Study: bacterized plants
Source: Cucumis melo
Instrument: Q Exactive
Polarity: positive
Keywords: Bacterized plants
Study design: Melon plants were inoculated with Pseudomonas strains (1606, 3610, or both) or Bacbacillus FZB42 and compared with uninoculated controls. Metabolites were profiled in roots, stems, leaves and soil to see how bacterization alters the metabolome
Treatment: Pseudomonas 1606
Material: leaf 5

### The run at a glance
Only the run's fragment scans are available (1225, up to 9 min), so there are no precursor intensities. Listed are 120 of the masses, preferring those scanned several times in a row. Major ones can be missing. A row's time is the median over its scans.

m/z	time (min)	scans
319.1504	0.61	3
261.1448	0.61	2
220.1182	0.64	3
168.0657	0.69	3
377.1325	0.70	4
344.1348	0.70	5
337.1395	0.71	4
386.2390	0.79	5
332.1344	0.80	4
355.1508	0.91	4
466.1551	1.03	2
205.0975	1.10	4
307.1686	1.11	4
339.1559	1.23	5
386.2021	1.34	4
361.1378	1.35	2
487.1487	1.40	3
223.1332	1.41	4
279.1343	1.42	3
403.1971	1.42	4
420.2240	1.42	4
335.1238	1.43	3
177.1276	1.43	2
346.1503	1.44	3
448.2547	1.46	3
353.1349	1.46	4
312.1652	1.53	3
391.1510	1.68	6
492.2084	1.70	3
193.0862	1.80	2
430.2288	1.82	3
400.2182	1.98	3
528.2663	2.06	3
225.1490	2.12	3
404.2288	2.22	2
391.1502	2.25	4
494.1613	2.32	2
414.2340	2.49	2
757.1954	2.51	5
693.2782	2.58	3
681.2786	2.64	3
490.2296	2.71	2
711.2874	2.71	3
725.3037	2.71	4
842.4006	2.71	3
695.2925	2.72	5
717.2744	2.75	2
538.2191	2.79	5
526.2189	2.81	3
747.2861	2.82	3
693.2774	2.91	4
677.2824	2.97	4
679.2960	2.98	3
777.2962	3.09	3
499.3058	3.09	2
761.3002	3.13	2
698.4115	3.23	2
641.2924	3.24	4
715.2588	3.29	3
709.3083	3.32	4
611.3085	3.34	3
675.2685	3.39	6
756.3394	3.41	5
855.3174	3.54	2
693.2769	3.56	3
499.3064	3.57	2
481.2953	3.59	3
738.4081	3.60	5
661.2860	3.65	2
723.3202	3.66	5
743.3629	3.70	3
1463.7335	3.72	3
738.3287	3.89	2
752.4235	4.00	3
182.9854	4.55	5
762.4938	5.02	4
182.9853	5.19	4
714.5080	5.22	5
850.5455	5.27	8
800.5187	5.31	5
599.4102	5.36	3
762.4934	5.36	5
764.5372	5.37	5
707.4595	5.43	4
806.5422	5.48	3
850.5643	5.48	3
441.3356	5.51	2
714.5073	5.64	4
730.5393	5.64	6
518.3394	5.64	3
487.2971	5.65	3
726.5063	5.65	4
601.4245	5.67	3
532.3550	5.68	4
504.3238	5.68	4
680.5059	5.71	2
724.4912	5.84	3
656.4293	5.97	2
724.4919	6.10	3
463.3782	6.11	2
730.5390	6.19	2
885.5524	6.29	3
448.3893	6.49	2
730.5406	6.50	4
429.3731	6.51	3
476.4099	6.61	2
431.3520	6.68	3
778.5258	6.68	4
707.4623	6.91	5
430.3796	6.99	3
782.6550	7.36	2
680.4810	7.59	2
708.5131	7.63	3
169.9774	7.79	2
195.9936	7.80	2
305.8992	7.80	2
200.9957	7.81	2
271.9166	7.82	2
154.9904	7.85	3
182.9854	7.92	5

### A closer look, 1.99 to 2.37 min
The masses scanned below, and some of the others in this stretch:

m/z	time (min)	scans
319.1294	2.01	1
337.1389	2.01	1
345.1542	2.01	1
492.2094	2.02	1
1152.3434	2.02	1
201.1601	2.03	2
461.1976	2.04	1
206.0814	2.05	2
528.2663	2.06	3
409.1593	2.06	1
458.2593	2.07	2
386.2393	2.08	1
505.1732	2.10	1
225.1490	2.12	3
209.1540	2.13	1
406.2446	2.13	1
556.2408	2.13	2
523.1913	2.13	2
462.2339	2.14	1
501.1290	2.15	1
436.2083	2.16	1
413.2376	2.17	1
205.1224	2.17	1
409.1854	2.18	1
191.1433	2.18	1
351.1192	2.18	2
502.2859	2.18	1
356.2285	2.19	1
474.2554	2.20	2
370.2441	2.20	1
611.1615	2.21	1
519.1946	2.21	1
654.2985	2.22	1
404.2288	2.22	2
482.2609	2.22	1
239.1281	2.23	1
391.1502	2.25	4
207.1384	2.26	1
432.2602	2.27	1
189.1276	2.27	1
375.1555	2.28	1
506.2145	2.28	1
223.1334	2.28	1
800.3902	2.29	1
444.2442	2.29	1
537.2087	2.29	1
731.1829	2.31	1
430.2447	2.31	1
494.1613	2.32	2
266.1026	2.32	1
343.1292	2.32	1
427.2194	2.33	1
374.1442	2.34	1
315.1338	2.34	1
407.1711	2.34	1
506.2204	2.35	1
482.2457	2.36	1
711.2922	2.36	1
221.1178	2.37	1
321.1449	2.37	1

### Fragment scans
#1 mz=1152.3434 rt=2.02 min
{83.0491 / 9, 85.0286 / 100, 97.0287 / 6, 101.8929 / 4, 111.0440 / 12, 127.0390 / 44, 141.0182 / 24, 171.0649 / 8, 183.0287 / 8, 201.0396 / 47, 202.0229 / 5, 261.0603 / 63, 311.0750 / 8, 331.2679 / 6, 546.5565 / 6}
Low-mass fragments fit 141.0182 C6H5O4+, 127.0390 C6H7O3+, 111.0440 C6H7O2+, 97.0287 C5H5O2+, 85.0286 C4H5O2+, 83.0491 C5H7O+. No confident formula. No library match.

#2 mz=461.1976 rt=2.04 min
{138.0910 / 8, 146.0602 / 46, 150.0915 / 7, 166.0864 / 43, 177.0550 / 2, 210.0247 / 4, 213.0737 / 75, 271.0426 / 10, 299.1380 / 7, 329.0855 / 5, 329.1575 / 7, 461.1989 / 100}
Low-mass fragments fit 150.0915 C9H12NO+. No confident formula. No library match.

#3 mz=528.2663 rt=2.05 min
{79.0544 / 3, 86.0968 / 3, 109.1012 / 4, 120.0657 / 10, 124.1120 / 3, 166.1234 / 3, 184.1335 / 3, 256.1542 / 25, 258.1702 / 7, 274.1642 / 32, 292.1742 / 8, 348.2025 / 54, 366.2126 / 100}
Likely formula C22H41NO13 ([M+H]+, ion C22H42NO13+). (p = 0.85).
Assigned peaks:
  m/z 120.0657 C4H10NO3+
  m/z 256.1542 C13H22NO4+
  m/z 258.1702 C13H24NO4+
  m/z 274.1642 C13H24NO5+
  m/z 348.2025 C16H30NO7+ (C6H12O6 lost)
  m/z 366.2126 C16H32NO8+ (C6H10O5 lost)

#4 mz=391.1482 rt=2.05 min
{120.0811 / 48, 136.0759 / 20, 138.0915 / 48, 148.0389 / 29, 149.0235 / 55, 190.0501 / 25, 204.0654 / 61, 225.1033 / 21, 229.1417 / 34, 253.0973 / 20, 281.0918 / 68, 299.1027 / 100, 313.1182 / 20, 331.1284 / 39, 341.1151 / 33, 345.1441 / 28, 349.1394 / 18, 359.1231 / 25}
Low-mass fragments fit 138.0915 C8H12NO+, 136.0759 C8H10NO+, 120.0811 C8H10N+. Often a marker: 136.0759 (tyrosine immonium), 120.0811 (phenylalanine immonium); isomers are possible. No confident formula. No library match.

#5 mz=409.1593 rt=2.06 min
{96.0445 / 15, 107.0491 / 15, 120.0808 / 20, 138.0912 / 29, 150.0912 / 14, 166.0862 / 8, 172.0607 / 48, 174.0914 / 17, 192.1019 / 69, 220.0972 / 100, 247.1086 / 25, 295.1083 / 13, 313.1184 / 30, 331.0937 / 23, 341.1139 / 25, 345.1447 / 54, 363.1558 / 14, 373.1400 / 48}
Low-mass fragments fit 172.0607 C7H10NO4+, 150.0912 C9H12NO+, 138.0912 C8H12NO+, 120.0808 C8H10N+, 107.0491 C7H7O+, 96.0445 C5H6NO+. Often a marker: 120.0808 (phenylalanine immonium); isomers are possible. No confident formula. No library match.

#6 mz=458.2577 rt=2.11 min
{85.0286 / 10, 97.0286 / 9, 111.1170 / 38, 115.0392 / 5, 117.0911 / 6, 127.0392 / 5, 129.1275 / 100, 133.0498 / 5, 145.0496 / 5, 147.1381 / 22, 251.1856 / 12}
Tentative formulas, best first: C23H40NO6S+ 0.87. If right, neutral C23H39NO6S, [M+H]+. Assuming C23H40NO6S+: assigned product ions: 251.1856 C12H27O5+, 147.1381 C8H19O2+, 145.0496 C6H9O4+, 133.0498 C5H9O4+, 129.1275 C8H17O+, 127.0392 C6H7O3+, 117.0911 C6H13O2+, 115.0392 C5H7O3+, 111.1170 C8H15+, 97.0286 C5H5O2+, 85.0286 C4H5O2+. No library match.

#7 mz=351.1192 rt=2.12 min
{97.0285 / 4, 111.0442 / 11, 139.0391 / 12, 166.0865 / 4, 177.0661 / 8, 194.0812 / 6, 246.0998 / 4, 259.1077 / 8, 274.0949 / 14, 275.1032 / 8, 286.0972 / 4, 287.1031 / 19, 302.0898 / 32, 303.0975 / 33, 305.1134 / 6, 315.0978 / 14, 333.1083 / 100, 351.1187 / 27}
Ion formula C16H19N2O7+; adduct and structure open. (p = 0.99).
Assigned peaks:
  m/z 111.0442 C6H7O2+
  m/z 139.0391 C7H7O3+
  m/z 166.0865 C9H12NO2+ (C7H7NO5 lost)
  m/z 177.0661 C9H9N2O2+ (C7H10O5 lost)
  m/z 194.0812 C10H12NO3+ (C6H7NO4 lost)
  m/z 259.1077 C14H15N2O3+ (C2H4O4 lost)
  m/z 274.0949 C14H14N2O4+•
  m/z 275.1032 C14H15N2O4+ (C2H4O3 lost)
  m/z 287.1031 C15H15N2O4+ (CH2O2 + H2O lost)
  m/z 302.0898 C15H14N2O5+•
  m/z 303.0975 C15H15N2O5+ (CH4O2 lost)
  m/z 305.1134 C15H17N2O5+ (CH2O2 lost)
  m/z 315.0978 C16H15N2O5+ (2 H2O lost)
  m/z 333.1083 C16H17N2O6+ (H2O lost)
  m/z 351.1187 C16H19N2O7+ precursor

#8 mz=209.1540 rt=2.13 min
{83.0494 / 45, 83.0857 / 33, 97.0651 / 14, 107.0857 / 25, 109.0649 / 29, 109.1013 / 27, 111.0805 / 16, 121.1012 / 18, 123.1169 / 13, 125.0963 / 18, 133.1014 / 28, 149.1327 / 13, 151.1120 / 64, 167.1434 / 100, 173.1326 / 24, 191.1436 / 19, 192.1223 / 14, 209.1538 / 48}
Ion formula C13H21O2+; adduct and structure open. (p = 1.00).
Assigned peaks:
  m/z 83.0494 C5H7O+ (C8H14O lost)
  m/z 83.0857 C6H11+ (C7H10O2 lost)
  m/z 97.0651 C6H9O+ (C7H12O lost)
  m/z 107.0857 C8H11+ (C5H10O2 lost)
  m/z 109.0649 C7H9O+ (C6H12O lost)
  m/z 109.1013 C8H13+ (C5H8O2 lost)
  m/z 111.0805 C7H11O+ (C6H10O lost)
  m/z 121.1012 C9H13+ (C4H8O2 lost)
  m/z 123.1169 C9H15+ (C4H6O2 lost)
  m/z 125.0963 C8H13O+ (C5H8O lost)
  m/z 133.1014 C10H13+ (C3H8O2 lost)
  m/z 149.1327 C11H17+ (C2H4O2 lost)
  m/z 151.1120 C10H15O+ (C3H6O lost)
  m/z 167.1434 C11H19O+ (C2H2O lost)
  m/z 173.1326 C13H17+ (2 H2O lost)
  m/z 191.1436 C13H19O+ (H2O lost)
  m/z 209.1538 C13H21O2+ precursor

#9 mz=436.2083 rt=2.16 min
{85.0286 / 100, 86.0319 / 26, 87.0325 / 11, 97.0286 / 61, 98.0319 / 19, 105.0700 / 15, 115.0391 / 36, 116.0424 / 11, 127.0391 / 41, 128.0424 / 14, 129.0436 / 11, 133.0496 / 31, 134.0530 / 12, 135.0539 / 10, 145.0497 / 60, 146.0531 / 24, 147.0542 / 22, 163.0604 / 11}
Low-mass fragments fit 163.0604 C6H11O5+, 145.0497 C6H9O4+, 133.0496 C5H9O4+, 127.0391 C6H7O3+, 115.0391 C5H7O3+, 105.0700 C8H9+, 97.0286 C5H5O2+, 85.0286 C4H5O2+. No confident formula. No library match.

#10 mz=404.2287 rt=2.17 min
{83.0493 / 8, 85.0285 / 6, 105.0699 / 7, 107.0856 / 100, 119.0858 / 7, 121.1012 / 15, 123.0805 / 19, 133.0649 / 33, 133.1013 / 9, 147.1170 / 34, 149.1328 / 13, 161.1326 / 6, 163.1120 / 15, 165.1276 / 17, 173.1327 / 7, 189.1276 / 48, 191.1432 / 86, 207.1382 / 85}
Likely formula C19H30O8 ([M+NH4]+, ion C19H34NO8+). (p = 0.81).
Assigned peaks:
  m/z 83.0493 C5H7O+
  m/z 85.0285 C4H5O2+
  m/z 105.0699 C8H9+
  m/z 107.0856 C8H11+
  m/z 119.0858 C9H11+
  m/z 121.1012 C9H13+
  m/z 123.0805 C8H11O+
  m/z 133.0649 C9H9O+
  m/z 133.1013 C10H13+
  m/z 147.1170 C11H15+
  m/z 149.1328 C11H17+
  m/z 161.1326 C12H17+
  m/z 163.1120 C11H15O+
  m/z 165.1276 C11H17O+
  m/z 173.1327 C13H17+
  m/z 189.1276 C13H17O+
  m/z 191.1432 C13H19O+
  m/z 207.1382 C13H19O2+ (C6H15NO6 lost)

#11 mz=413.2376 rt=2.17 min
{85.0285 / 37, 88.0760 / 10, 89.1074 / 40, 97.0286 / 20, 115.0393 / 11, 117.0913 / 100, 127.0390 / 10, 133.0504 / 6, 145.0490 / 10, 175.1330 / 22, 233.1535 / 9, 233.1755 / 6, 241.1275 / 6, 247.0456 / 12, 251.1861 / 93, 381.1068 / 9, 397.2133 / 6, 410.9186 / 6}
Likely formula C18H36O10 ([M+H]+, ion C18H37O10+). (p = 0.94).
Assigned peaks:
  m/z 85.0285 C4H5O2+
  m/z 97.0286 C5H5O2+
  m/z 115.0393 C5H7O3+
  m/z 117.0913 C6H13O2+
  m/z 127.0390 C6H7O3+
  m/z 133.0504 C5H9O4+
  m/z 145.0490 C6H9O4+
  m/z 175.1330 C9H19O3+
  m/z 233.1535 C15H21O2+
  m/z 233.1755 C12H25O4+ (C6H12O6 lost)
  m/z 241.1275 C9H21O7+ (C9H16O3 lost)
  m/z 251.1861 C12H27O5+ (C6H10O5 lost)

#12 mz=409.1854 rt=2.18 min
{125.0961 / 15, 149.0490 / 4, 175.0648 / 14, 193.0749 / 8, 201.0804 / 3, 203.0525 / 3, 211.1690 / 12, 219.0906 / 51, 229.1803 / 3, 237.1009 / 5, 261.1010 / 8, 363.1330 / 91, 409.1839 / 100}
Comes out with scan 10, and together they fit one molecule, C19H30O8, as [M+NH4]+ there and [M+Na]+ here. The ion is then C19H30NaO8+.

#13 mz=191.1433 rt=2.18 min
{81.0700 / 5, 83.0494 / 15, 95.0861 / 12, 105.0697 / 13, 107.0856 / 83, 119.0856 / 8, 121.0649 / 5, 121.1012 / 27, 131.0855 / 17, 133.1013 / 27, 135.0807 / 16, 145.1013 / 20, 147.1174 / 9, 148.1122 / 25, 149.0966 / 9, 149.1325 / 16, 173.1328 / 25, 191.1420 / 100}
Ion formula C13H19O+; adduct and structure open. (p = 1.00).
Assigned peaks:
  m/z 81.0700 C6H9+ (C7H10O lost)
  m/z 83.0494 C5H7O+ (C8H12 lost)
  m/z 95.0861 C7H11+ (C6H8O lost)
  m/z 105.0697 C8H9+ (C5H10O lost)
  m/z 107.0856 C8H11+ (C5H8O lost)
  m/z 119.0856 C9H11+ (C4H8O lost)
  m/z 121.0649 C8H9O+ (C5H10 lost)
  m/z 121.1012 C9H13+ (C4H6O lost)
  m/z 131.0855 C10H11+ (C3H8O lost)
  m/z 133.1013 C10H13+ (C3H6O lost)
  m/z 135.0807 C9H11O+ (C4H8 lost)
  m/z 145.1013 C11H13+ (C2H6O lost)
  m/z 147.1174 C11H15+ (C2H4O lost)
  m/z 149.0966 C10H13O+ (C3H6 lost)
  m/z 149.1325 C11H17+ (C2H2O lost)
  m/z 173.1328 C13H17+ (H2O lost)
  m/z 191.1420 C13H19O+ precursor

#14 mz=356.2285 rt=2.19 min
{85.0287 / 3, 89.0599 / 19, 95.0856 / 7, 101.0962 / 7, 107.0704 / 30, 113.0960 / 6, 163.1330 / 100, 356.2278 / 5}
Tentative composition C15H34NO8+. (p = 0.70).
Assigned peaks:
  m/z 89.0599 C4H9O2+
  m/z 95.0856 C7H11+
  m/z 101.0962 C6H13O+
  m/z 107.0704 C4H11O3+
  m/z 113.0960 C7H13O+
  m/z 163.1330 C8H19O3+ (C7H15NO5 lost)
  m/z 356.2278 C15H34NO8+ precursor

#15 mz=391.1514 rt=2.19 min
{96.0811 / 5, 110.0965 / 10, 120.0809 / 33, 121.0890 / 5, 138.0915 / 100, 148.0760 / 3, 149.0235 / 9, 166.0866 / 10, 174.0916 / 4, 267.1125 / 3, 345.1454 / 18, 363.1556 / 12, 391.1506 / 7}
Ion formula C19H23N2O7+; adduct and structure open. This scan alone may not settle the call. (p = 0.92).
Assigned peaks:
  m/z 96.0811 C6H10N+
  m/z 110.0965 C7H12N+
  m/z 120.0809 C8H10N+
  m/z 138.0915 C8H12NO+
  m/z 149.0235 C8H5O3+
  m/z 166.0866 C9H12NO2+
  m/z 345.1454 C18H21N2O5+ (CH2O2 lost)
  m/z 363.1556 C18H23N2O6+ (CO lost)
  m/z 391.1506 C19H23N2O7+ precursor

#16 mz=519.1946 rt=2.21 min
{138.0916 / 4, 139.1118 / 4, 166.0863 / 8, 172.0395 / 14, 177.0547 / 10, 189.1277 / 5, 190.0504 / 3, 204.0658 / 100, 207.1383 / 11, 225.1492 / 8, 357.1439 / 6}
Tentative formulas, best first: C29H31N2O5S+ 0.19. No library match.

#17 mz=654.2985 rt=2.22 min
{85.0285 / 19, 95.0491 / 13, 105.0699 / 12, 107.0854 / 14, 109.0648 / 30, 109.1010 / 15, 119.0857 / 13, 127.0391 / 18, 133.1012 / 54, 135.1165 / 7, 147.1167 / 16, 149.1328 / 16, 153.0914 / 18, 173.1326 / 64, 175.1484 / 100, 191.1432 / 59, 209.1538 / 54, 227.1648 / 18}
Likely formula C28H44O16 ([M+NH4]+, ion C28H48NO16+). (p = 0.95).
Assigned peaks:
  m/z 85.0285 C4H5O2+
  m/z 95.0491 C6H7O+
  m/z 105.0699 C8H9+
  m/z 107.0854 C8H11+
  m/z 109.0648 C7H9O+
  m/z 109.1010 C8H13+
  m/z 119.0857 C9H11+
  m/z 127.0391 C6H7O3+
  m/z 133.1012 C10H13+
  m/z 135.1165 C10H15+
  m/z 147.1167 C11H15+
  m/z 149.1328 C11H17+
  m/z 153.0914 C9H13O2+
  m/z 173.1326 C13H17+
  m/z 175.1484 C13H19+
  m/z 191.1432 C13H19O+
  m/z 209.1538 C13H21O2+
  m/z 227.1648 C13H23O3+

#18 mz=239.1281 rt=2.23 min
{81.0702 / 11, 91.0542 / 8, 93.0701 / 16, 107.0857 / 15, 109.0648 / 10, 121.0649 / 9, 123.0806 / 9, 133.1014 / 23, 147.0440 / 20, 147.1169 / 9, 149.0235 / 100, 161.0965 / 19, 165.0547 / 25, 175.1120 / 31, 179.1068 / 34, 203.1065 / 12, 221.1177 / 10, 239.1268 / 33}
Likely formula C13H18O4 ([M+H]+, ion C13H19O4+). (p = 0.74).
Assigned peaks:
  m/z 81.0702 C6H9+ (C7H10O4 lost)
  m/z 91.0542 C7H7+ (C6H12O4 lost)
  m/z 93.0701 C7H9+ (C6H10O4 lost)
  m/z 107.0857 C8H11+ (C5H8O4 lost)
  m/z 109.0648 C7H9O+ (C6H10O3 lost)
  m/z 121.0649 C8H9O+ (C5H10O3 lost)
  m/z 123.0806 C8H11O+ (C5H8O3 lost)
  m/z 133.1014 C10H13+ (C3H6O4 lost)
  m/z 147.1169 C11H15+ (C2H4O4 lost)
  m/z 161.0965 C11H13O+ (C2H6O3 lost)
  m/z 165.0547 C9H9O3+ (C4H10O lost)
  m/z 175.1120 C12H15O+ (CH2O2 + H2O lost)
  m/z 179.1068 C11H15O2+ (C2H4O2 lost)
  m/z 203.1065 C13H15O2+ (2 H2O lost)
  m/z 221.1177 C13H17O3+ (H2O lost)
  m/z 239.1268 C13H19O4+ precursor

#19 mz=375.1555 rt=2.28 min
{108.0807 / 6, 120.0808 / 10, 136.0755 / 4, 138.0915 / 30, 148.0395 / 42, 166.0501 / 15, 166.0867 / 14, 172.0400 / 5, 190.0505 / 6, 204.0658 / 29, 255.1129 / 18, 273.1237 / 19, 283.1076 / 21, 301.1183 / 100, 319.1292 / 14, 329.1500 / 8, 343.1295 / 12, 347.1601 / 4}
Likely formula C19H22N2O6 ([M+H]+, ion C19H23N2O6+). (p = 0.86).
Assigned peaks:
  m/z 108.0807 C7H10N+
  m/z 120.0808 C8H10N+
  m/z 136.0755 C8H10NO+
  m/z 138.0915 C8H12NO+
  m/z 148.0395 C8H6NO2+
  m/z 166.0501 C8H8NO3+
  m/z 166.0867 C9H12NO2+
  m/z 172.0400 C10H6NO2+
  m/z 190.0505 C10H8NO3+ (C9H15NO3 lost)
  m/z 204.0658 C11H10NO3+ (C8H13NO3 lost)
  m/z 255.1129 C15H15N2O2+ (C4H8O4 lost)
  m/z 273.1237 C15H17N2O3+ (C4H6O3 lost)
  m/z 283.1076 C16H15N2O3+ (C3H8O3 lost)
  m/z 301.1183 C16H17N2O4+ (C3H6O2 lost)
  m/z 319.1292 C16H19N2O5+ (C3H4O lost)
  m/z 329.1500 C18H21N2O4+ (CH2O2 lost)
  m/z 343.1295 C18H19N2O5+ (CH4O lost)
  m/z 347.1601 C18H23N2O5+ (CO lost)

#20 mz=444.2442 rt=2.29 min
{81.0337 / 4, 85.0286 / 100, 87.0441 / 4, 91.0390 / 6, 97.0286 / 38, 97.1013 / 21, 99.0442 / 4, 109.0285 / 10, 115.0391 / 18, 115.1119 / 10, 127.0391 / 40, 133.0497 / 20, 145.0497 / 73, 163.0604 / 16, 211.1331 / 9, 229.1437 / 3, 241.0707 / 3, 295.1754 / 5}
Likely formula C18H34O11 ([M+NH4]+, ion C18H38NO11+). (p = 1.00).
Assigned peaks:
  m/z 85.0286 C4H5O2+
  m/z 91.0390 C3H7O3+
  m/z 97.0286 C5H5O2+
  m/z 97.1013 C7H13+
  m/z 99.0442 C5H7O2+
  m/z 109.0285 C6H5O2+
  m/z 115.0391 C5H7O3+
  m/z 115.1119 C7H15O+
  m/z 127.0391 C6H7O3+
  m/z 133.0497 C5H9O4+
  m/z 145.0497 C6H9O4+
  m/z 163.0604 C6H11O5+
  m/z 211.1331 C12H19O3+
  m/z 295.1754 C13H27O7+ (C5H11NO4 lost)

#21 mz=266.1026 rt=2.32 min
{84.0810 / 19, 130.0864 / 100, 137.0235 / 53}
Likely formula C13H15NO5 ([M+H]+, ion C13H16NO5+). (p = 1.00).
Candidates for C13H15NO5 [M+H]+, with the chance of each:
  1-(2,4-dihydroxybenzoyl)piperidine-2-carboxylic acid, O=C(O)C1CCCCN1C(=O)c1ccc(O)cc1O: 16%
  1-(2,5-dihydroxybenzoyl)piperidine-2-carboxylic acid, O=C(O)C1CCCCN1C(=O)c1cc(O)ccc1O: 4%
  CC1(C(=O)O)CCCN1C(=O)c1ccc(O)cc1O: 4%
  1-(2,3-dihydroxybenzoyl)piperidine-2-carboxylic acid, O=C(O)C1CCCCN1C(=O)c1cccc(O)c1O: 4%
  not listed: 72%
Assigned peaks:
  m/z 84.0810 C5H10N+ (C8H6O5 lost)
  m/z 130.0864 C6H12NO2+ (C7H4O3 lost)
  m/z 137.0235 C7H5O3+ (C6H11NO2 lost)

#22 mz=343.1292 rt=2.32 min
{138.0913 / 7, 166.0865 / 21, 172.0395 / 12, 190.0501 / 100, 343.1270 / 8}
Tentative composition C18H19N2O5+. (p = 0.69).
Assigned peaks:
  m/z 138.0913 C8H12NO+
  m/z 166.0865 C9H12NO2+ (C9H7NO3 lost)
  m/z 172.0395 C10H6NO2+ (C8H13NO3 lost)
  m/z 190.0501 C10H8NO3+ (C8H11NO2 lost)
  m/z 343.1270 C18H19N2O5+ precursor

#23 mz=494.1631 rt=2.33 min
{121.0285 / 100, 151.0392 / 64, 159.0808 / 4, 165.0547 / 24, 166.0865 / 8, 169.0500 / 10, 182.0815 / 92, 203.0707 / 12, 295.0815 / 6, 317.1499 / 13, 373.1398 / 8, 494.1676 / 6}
Low-mass fragments fit 166.0865 C9H12NO2+. Tentative formulas, best first: C18H28N3O13+ 0.15. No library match.

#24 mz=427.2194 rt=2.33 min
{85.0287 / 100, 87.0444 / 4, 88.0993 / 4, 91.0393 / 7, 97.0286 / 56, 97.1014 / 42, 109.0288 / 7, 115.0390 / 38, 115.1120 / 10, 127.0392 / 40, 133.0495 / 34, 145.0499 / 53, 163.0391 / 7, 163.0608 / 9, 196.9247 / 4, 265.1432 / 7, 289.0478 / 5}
Likely formula C18H34O11 ([M+H]+, ion C18H35O11+). (p = 0.97).
Assigned peaks:
  m/z 85.0287 C4H5O2+
  m/z 87.0444 C4H7O2+
  m/z 91.0393 C3H7O3+
  m/z 97.0286 C5H5O2+
  m/z 97.1014 C7H13+
  m/z 109.0288 C6H5O2+
  m/z 115.0390 C5H7O3+
  m/z 115.1120 C7H15O+
  m/z 127.0392 C6H7O3+
  m/z 133.0495 C5H9O4+
  m/z 145.0499 C6H9O4+
  m/z 163.0391 C9H7O3+
  m/z 163.0608 C6H11O5+
  m/z 265.1432 C15H21O4+

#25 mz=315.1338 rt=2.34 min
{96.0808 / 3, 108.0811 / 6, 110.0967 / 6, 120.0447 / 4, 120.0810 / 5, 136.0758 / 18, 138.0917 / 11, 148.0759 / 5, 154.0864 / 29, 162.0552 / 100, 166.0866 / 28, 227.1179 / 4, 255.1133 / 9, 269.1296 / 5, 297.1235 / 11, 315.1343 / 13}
Ion formula C17H19N2O4+; adduct and structure open. (p = 1.00).
Assigned peaks:
  m/z 108.0811 C7H10N+
  m/z 110.0967 C7H12N+
  m/z 120.0810 C8H10N+ (C9H9NO4 lost)
  m/z 136.0758 C8H10NO+ (C9H9NO3 lost)
  m/z 138.0917 C8H12NO+ (C9H7NO3 lost)
  m/z 148.0759 C9H10NO+ (C8H9NO3 lost)
  m/z 154.0864 C8H12NO2+ (C9H7NO2 lost)
  m/z 162.0552 C9H8NO2+ (C8H11NO2 lost)
  m/z 166.0866 C9H12NO2+ (C8H7NO2 lost)
  m/z 255.1133 C15H15N2O2+ (C2H4O2 lost)
  m/z 269.1296 C16H17N2O2+ (CH2O2 lost)
  m/z 297.1235 C17H17N2O3+ (H2O lost)
  m/z 315.1343 C17H19N2O4+ precursor

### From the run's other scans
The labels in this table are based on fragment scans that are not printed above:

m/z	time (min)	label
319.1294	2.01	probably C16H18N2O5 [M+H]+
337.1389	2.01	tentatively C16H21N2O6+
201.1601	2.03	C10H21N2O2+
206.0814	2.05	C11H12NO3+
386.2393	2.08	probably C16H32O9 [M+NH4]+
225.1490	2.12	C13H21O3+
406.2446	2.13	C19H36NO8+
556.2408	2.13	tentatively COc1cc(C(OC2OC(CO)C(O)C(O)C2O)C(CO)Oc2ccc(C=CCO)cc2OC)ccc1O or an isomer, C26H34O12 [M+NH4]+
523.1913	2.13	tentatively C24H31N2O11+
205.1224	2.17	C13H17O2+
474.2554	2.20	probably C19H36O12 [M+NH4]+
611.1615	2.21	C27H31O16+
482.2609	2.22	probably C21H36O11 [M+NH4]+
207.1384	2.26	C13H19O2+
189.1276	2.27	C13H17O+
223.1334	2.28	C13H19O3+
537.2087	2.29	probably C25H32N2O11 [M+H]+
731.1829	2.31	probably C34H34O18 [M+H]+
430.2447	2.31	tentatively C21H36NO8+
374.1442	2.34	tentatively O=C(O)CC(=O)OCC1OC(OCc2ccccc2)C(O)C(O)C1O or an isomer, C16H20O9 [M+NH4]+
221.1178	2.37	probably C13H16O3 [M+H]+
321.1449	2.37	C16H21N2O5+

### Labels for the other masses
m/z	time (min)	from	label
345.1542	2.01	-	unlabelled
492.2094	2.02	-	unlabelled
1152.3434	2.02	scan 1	unlabelled
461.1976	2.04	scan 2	unlabelled
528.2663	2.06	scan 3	probably C22H41NO13 [M+H]+
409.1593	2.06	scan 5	unlabelled
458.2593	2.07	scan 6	unlabelled
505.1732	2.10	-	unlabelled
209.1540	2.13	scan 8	C13H21O2+
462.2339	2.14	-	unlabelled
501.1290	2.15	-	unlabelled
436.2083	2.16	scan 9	unlabelled
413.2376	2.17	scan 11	probably C18H36O10 [M+H]+
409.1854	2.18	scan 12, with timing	probably [M+Na]+ of the molecule that gives 404.2288 (C19H30O8)
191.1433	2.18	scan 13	C13H19O+
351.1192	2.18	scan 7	C16H19N2O7+
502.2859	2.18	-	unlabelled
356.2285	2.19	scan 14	tentatively C15H34NO8+
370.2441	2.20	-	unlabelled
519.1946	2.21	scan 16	unlabelled
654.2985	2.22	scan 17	probably C28H44O16 [M+NH4]+
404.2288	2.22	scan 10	probably C19H30O8 [M+NH4]+
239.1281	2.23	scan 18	probably C13H18O4 [M+H]+
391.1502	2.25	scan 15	probably C19H23N2O7+
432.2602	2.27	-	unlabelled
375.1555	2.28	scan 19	probably C19H22N2O6 [M+H]+
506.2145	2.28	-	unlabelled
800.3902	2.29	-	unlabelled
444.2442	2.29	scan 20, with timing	probably [M+NH4]+ of the molecule that gives 427.2194 (C18H34O11)
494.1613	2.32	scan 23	unlabelled
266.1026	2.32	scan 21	probably C13H15NO5 [M+H]+
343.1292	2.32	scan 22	tentatively C18H19N2O5+
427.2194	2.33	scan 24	probably C18H34O11 [M+H]+
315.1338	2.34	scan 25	C17H19N2O4+
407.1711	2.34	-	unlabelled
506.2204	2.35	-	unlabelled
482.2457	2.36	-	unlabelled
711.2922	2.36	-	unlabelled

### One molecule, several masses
- At 2.22 min, 2 masses probably come from one molecule, C19H30O8: 404.2288 [M+NH4]+ and 409.1854 [M+Na]+.
- At 2.33 min, 2 masses probably come from one molecule, C18H34O11: 427.2194 [M+H]+ and 444.2442 [M+NH4]+.